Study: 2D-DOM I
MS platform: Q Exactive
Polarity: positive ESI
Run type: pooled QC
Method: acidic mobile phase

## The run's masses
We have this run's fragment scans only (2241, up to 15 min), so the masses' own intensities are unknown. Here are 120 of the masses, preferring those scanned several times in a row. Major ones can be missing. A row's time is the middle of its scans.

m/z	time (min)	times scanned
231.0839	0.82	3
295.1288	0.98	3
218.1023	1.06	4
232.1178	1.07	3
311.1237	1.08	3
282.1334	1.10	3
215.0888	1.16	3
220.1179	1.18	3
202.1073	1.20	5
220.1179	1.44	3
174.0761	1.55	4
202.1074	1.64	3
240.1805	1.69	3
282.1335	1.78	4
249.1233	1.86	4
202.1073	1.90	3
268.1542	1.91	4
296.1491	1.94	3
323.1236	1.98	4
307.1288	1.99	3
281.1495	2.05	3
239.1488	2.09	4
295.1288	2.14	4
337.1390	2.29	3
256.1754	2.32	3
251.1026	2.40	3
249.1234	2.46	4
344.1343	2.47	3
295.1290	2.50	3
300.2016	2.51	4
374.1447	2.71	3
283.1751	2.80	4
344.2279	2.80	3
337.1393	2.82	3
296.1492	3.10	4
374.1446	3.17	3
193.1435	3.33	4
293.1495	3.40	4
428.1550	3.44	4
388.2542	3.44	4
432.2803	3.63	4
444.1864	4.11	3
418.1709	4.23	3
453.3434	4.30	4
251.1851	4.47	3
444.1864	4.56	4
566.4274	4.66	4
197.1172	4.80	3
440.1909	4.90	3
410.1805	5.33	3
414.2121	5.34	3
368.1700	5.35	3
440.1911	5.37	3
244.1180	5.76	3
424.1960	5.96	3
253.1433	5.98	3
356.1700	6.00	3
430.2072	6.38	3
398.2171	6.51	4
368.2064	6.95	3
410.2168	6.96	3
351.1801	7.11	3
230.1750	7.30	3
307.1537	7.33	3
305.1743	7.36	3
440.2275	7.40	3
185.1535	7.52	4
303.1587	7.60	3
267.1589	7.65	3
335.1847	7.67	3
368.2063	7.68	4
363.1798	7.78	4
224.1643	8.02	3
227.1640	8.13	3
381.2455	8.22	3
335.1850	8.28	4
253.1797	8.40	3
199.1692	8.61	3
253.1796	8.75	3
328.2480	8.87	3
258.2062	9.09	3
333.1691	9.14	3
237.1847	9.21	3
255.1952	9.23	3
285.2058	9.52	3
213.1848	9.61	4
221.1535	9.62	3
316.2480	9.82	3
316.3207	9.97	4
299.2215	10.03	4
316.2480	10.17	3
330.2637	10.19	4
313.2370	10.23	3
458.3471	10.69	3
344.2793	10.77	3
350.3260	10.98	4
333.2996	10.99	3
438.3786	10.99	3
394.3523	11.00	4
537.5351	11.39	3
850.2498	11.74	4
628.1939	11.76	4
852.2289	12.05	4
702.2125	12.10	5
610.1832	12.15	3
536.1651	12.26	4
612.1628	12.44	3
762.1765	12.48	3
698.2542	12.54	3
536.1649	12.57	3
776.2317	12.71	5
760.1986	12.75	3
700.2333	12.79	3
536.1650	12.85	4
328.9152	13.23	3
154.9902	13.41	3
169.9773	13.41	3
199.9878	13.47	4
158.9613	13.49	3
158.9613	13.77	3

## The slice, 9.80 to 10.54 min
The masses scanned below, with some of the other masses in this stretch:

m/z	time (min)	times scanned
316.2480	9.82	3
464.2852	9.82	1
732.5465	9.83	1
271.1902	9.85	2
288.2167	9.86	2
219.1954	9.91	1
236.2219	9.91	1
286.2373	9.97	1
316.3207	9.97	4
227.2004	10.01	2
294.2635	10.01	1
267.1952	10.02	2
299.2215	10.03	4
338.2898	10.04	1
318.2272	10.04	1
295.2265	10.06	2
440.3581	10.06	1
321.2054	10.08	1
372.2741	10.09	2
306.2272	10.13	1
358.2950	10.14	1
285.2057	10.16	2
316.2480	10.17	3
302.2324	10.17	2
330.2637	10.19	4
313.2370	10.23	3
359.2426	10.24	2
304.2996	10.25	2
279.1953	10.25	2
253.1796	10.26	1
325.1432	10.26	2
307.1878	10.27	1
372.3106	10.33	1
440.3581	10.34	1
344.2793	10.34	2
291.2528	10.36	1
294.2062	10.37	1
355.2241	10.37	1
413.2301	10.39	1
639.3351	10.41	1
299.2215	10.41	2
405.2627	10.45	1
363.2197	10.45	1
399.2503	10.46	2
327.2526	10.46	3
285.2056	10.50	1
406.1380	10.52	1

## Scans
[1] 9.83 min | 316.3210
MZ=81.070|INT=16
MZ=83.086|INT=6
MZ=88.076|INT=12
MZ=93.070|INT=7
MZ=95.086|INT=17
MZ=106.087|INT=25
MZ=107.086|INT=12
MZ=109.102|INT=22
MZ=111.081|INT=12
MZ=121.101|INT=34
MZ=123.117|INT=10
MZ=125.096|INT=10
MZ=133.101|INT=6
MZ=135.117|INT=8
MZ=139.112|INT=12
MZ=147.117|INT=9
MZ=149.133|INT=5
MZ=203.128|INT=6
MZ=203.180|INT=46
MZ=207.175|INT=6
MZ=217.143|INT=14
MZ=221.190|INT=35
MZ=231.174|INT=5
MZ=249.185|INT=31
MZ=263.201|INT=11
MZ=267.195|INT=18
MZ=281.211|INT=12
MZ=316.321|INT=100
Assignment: Ion formula C19H42NO2+; adduct and structure open. Confidence 0.91.

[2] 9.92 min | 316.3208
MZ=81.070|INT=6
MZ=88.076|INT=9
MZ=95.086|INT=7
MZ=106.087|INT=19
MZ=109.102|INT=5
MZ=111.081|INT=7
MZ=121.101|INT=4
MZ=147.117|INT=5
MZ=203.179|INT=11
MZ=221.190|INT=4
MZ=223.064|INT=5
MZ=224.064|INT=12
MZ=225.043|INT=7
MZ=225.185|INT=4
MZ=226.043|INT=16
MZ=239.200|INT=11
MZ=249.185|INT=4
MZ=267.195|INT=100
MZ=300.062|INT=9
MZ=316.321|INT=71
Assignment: Tentative composition C19H42NO2+. A better scan would help confirm this. Some main peaks are unassigned, so the spectrum may be mixed.

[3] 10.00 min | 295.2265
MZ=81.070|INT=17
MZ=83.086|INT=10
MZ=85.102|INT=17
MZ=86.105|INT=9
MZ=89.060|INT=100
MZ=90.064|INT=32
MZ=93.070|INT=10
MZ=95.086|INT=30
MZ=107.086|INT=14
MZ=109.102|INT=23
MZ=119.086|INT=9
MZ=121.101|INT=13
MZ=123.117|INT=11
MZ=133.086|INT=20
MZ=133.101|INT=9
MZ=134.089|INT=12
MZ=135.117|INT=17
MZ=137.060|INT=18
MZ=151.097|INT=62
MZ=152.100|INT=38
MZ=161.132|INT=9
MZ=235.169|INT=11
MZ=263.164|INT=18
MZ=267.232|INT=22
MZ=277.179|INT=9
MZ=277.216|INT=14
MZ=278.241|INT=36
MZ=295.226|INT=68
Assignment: Peaks explained: 267.232 C17H31O2+, 137.060 C8H9O2+, 109.102 C8H13+, 95.086 C7H11+. Likely formula C18H30O3 ([M+H]+, ion C18H31O3+). Confidence 0.88.

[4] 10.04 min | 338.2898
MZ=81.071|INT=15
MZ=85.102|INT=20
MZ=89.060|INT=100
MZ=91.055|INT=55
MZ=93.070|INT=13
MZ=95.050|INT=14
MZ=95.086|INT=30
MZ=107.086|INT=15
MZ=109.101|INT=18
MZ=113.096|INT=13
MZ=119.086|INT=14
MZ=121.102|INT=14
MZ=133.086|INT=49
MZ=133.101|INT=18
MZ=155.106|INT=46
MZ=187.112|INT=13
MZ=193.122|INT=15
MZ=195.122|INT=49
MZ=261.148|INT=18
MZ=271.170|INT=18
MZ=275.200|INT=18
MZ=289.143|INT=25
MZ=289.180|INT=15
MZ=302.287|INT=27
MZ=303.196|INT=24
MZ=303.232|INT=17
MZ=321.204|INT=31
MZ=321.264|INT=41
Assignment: Assigned product ions: 195.122 C8H19O5+, 91.055 C7H7+. Tentatively 2-[2-[2-(2-nonoxyethoxy)ethoxy]ethoxy]ethanol, CCCCCCCCCOCCOCCOCCOCCO or a related isomer (C17H36O5, [M+NH4]+). Confidence 0.51. Likely class: Organooxygen compounds.
Structure candidates for C17H36O5 [M+NH4]+, most likely first: 2-[2-[2-(2-nonoxyethoxy)ethoxy]ethoxy]ethanol, CCCCCCCCCOCCOCCOCCOCCO: 0.34; not listed: 0.66

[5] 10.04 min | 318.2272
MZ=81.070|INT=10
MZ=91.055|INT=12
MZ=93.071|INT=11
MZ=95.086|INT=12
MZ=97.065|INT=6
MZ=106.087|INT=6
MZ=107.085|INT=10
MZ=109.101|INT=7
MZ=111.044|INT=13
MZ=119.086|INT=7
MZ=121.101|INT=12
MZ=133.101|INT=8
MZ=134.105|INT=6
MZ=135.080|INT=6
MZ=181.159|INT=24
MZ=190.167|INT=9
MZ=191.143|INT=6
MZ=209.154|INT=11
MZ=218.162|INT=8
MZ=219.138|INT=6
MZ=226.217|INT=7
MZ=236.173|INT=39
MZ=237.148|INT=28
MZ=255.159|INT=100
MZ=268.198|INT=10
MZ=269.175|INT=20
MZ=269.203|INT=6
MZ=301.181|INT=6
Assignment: Tentative composition C16H32NO5+. Confidence 0.56.

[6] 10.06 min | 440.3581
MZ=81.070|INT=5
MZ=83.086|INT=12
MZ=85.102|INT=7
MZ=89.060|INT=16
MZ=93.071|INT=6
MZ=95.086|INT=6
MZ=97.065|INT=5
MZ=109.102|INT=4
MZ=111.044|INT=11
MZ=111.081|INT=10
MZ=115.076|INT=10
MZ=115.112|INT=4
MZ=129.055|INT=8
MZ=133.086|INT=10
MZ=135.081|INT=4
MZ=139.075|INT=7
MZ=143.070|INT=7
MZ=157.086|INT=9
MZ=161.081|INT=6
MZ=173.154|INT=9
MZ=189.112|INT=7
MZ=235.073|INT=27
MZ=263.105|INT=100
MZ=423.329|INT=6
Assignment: Ion formula C22H50NO7+; adduct and structure open. A better scan would help confirm this. Some main peaks are unassigned, so the spectrum may be mixed.

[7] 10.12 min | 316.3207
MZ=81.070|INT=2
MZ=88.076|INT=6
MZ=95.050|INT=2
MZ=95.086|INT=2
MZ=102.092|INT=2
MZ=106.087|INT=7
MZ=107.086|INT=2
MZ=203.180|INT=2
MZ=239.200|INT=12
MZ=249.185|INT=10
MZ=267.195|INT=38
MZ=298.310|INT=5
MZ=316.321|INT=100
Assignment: Likely formula C19H38O2 ([M+NH4]+, ion C19H42NO2+).

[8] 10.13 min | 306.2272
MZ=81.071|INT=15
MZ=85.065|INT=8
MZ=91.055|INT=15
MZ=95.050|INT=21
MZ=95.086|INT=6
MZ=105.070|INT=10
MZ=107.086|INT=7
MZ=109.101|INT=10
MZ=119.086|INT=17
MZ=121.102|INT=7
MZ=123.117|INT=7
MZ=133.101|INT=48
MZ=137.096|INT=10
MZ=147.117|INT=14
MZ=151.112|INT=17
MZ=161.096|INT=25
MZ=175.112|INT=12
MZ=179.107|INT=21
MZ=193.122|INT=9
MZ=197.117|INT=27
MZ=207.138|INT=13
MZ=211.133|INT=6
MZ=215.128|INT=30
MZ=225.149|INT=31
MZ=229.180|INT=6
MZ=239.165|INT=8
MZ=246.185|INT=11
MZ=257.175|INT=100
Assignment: Tentative composition C15H32NO5+. Another ion of the same compound would help confirm this. Confidence 0.81.

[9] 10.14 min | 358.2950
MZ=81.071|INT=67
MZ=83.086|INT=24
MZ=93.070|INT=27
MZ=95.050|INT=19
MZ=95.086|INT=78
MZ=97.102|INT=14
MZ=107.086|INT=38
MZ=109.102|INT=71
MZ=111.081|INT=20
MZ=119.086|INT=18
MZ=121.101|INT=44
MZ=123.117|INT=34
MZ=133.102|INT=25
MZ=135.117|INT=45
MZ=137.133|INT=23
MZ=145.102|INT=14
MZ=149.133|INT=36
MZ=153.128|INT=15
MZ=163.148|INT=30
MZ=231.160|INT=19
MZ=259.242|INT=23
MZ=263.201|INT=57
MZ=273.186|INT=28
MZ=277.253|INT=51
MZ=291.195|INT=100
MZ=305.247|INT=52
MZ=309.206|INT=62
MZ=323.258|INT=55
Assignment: Likely formula C20H36O4 ([M+NH4]+, ion C20H40NO4+). Confidence 0.98.

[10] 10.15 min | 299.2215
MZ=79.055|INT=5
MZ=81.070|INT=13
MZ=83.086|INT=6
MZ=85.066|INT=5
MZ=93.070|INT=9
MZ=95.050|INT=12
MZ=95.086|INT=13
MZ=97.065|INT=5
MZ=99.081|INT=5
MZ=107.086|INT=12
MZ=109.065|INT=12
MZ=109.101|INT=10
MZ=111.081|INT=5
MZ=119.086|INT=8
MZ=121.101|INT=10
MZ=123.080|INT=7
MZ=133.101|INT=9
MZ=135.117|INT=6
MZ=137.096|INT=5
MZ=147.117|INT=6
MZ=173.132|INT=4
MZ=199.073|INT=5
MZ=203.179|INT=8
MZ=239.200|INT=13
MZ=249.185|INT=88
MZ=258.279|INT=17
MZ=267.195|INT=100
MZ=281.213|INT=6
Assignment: Fragments: 267.195 C16H27O3+, 249.185 C16H25O2+, 239.200 C15H27O2+, 81.070 C6H9+. Likely formula C17H30O4 ([M+H]+, ion C17H31O4+). Confidence 0.97.

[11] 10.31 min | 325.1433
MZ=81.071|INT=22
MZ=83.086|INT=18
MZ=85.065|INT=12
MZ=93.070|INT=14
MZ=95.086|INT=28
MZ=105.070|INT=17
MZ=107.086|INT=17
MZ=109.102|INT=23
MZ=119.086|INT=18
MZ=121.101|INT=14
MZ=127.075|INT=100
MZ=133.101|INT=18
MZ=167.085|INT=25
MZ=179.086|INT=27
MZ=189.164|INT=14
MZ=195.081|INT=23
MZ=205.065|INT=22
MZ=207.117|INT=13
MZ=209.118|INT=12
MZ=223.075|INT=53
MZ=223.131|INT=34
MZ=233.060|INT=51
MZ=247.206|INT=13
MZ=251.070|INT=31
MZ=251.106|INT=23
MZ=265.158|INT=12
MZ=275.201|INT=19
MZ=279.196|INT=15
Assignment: Likely formula C20H20O4 ([M+H]+, ion C20H21O4+). Confidence 0.80.

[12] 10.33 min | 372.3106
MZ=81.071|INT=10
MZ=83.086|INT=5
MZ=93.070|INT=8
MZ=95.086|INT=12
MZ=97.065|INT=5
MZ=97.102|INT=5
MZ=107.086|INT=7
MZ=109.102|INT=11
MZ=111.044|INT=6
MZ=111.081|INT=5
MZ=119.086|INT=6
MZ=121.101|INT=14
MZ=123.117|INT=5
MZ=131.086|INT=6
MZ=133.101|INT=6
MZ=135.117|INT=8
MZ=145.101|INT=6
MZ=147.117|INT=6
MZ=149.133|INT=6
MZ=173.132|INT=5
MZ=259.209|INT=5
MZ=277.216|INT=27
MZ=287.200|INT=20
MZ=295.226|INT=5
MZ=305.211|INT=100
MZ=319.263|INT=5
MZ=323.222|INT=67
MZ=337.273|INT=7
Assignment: Likely formula C21H38O4 ([M+NH4]+, ion C21H42NO4+). Some main peaks are unassigned, so the spectrum may be mixed.

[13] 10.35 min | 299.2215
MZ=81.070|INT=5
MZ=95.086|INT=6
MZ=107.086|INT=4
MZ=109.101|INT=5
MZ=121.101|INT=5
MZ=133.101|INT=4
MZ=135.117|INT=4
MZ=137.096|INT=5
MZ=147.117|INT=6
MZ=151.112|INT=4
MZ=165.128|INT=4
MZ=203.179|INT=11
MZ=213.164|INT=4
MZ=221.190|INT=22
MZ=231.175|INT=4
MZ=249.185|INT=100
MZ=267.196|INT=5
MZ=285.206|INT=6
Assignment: Assigned product ions: 249.185 C16H25O2+, 221.190 C15H25O+. Tentatively the lipid FA 16:2;O2 methyl ester (C17H30O4, [M+H]+). Confidence 0.55.

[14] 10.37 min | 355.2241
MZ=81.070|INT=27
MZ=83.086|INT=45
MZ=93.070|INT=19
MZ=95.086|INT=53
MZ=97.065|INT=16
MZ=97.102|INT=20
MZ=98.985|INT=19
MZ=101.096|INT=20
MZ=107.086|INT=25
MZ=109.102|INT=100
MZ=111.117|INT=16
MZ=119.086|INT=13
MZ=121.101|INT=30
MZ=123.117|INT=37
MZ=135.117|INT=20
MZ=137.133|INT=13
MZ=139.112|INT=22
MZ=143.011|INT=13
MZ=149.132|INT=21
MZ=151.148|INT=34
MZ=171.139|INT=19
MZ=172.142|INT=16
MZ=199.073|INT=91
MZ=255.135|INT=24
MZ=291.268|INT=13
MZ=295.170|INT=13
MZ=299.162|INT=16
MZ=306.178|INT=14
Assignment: Fragments: 199.073 C6H16O5P+, 109.102 C8H13+, 95.086 C7H11+, 83.086 C6H11+. Likely formula C16H35O6P ([M+H]+, ion C16H36O6P+). Confidence 0.76.
Structure candidates for C16H35O6P [M+H]+, most likely first: CCCCOCCOP(=O)(OCCCC)OCCOCCCC (in silico): 0.21; not listed: 0.79

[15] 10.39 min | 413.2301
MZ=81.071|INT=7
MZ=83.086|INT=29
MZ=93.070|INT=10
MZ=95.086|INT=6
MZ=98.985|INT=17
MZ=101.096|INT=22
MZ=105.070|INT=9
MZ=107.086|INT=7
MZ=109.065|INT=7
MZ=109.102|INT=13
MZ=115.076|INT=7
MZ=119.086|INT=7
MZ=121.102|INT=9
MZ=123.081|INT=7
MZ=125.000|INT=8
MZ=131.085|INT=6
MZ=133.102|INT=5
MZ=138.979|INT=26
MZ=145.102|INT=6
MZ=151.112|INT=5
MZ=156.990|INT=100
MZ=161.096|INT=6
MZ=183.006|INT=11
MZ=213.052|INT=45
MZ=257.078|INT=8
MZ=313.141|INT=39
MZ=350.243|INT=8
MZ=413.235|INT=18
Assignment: Tentative composition C18H38O8P+. Confidence 0.53.

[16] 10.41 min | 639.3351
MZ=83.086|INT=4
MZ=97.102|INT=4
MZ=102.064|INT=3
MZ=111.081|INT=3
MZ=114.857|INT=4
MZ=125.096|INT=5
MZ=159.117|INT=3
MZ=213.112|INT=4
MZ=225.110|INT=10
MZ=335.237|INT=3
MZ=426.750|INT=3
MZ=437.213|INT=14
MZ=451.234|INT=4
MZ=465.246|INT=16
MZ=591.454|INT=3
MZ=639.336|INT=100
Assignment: Likely formula C31H52O12 ([M+Na]+, ion C31H52NaO12+). Confidence 0.90. Likely class: Glycerolipids. A better scan would help confirm this.

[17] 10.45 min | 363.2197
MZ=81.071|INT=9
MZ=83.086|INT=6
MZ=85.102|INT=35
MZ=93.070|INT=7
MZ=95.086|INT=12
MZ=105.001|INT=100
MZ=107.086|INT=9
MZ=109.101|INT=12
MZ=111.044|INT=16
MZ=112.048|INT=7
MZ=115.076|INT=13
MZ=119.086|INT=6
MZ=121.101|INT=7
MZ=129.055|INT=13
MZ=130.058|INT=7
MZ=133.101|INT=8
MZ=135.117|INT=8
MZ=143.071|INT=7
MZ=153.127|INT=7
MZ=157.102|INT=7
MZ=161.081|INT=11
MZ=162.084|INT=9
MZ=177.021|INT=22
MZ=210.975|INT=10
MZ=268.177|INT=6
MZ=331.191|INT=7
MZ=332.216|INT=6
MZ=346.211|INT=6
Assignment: Fragments: 177.021 C6H9O4S+, 105.001 C3H5O2S+, 85.102 C6H13+. Likely formula C18H34O5S ([M+H]+, ion C18H35O5S+). Confidence 0.83.

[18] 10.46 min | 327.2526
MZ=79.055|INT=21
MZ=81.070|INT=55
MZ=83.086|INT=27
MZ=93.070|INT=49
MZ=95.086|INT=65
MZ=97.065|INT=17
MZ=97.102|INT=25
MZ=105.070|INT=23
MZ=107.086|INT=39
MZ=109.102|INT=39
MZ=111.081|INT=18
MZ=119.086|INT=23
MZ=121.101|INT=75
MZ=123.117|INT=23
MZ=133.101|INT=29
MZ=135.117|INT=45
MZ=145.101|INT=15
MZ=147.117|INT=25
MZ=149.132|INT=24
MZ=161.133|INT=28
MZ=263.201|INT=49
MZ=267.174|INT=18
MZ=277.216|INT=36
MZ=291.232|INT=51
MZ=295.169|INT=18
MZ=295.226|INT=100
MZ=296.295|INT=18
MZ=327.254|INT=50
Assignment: Likely formula C19H34O4 ([M+H]+, ion C19H35O4+). Confidence 0.74.

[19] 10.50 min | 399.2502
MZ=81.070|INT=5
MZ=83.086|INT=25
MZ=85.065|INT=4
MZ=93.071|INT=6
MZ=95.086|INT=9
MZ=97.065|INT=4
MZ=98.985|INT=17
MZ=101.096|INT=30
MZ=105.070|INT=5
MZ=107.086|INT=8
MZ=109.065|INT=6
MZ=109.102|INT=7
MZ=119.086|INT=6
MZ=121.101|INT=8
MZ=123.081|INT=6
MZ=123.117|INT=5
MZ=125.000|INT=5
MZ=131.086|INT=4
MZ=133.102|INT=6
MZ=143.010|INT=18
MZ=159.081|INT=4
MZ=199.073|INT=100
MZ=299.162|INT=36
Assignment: [M+H]+ of C18H39O7P; best candidate, uncertain: Tri(butoxyethyl)phosphate, CCCCOCCOP(=O)(OCCOCCCC)OCCOCCCC. Confidence 0.67. Likely class: Organic phosphoric acids and derivatives.
Structure candidates for C18H39O7P [M+H]+, most likely first: Tri(butoxyethyl)phosphate, CCCCOCCOP(=O)(OCCOCCCC)OCCOCCCC: 0.67; not listed: 0.33

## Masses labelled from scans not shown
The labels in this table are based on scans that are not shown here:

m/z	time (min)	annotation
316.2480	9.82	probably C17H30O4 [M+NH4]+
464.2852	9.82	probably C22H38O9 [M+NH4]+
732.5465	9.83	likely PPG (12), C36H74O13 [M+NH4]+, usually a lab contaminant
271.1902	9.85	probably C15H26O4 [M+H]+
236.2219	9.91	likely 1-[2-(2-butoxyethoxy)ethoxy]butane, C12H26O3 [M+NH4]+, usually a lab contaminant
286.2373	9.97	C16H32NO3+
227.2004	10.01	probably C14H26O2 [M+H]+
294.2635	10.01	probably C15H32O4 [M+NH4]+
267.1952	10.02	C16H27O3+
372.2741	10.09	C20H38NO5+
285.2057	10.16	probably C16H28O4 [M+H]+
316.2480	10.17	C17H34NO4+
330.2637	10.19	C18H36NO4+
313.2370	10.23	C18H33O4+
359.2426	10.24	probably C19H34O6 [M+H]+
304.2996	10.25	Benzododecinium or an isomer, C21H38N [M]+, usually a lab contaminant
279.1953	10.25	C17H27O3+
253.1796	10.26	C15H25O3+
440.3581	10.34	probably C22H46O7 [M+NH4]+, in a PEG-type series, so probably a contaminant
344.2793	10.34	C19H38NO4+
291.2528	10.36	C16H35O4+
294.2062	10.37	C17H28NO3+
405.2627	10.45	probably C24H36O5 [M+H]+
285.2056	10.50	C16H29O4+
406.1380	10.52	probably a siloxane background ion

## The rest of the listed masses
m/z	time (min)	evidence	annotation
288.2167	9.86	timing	probably [M+NH4]+ of the molecule that gives 271.1902 (C15H26O4)
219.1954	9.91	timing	probably [M+H]+ of the molecule that gives 236.2219 (likely 1-[2-(2-butoxyethoxy)ethoxy]butane), usually a lab contaminant
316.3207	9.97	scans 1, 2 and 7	probably C19H38O2 [M+NH4]+
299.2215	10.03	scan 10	probably C17H30O4 [M+H]+
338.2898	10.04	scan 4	tentatively 2-[2-[2-(2-nonoxyethoxy)ethoxy]ethoxy]ethanol or an isomer, C17H36O5 [M+NH4]+, usually a lab contaminant
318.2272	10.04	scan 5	tentatively C16H32NO5+
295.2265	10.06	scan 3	probably C18H30O3 [M+H]+
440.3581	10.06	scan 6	probably C22H50NO7+ (the spectrum may be mixed), in a PEG-type series, so probably a contaminant
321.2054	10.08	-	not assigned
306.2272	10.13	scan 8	tentatively C15H32NO5+
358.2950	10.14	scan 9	probably C20H36O4 [M+NH4]+
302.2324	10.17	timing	probably [M+NH4]+ of the molecule that gives 285.2057 (C16H28O4)
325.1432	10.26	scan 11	probably C20H20O4 [M+H]+
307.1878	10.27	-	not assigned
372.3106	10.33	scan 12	probably C21H38O4 [M+NH4]+ (the spectrum may be mixed)
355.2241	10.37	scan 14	probably C16H35O6P [M+H]+
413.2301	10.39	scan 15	tentatively C18H38O8P+
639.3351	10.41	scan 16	probably C31H52O12 [M+Na]+
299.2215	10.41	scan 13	tentatively FA 16:2;O2 methyl ester, C17H30O4 [M+H]+
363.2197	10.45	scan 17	probably C18H34O5S [M+H]+
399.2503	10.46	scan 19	tentatively Tri(butoxyethyl)phosphate, C18H39O7P [M+H]+, usually a lab contaminant
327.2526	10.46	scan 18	probably C19H34O4 [M+H]+

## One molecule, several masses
- At 9.85 min, 2 masses probably come from one molecule, C15H26O4: 271.1902 [M+H]+ and 288.2167 [M+NH4]+.
- At 9.91 min, 2 masses probably come from one molecule, likely 1-[2-(2-butoxyethoxy)ethoxy]butane (C12H26O3), usually a lab contaminant: 236.2219 [M+NH4]+ and 219.1954 [M+H]+.
- At 10.16 min, 2 masses probably come from one molecule, C16H28O4: 285.2057 [M+H]+ and 302.2324 [M+NH4]+.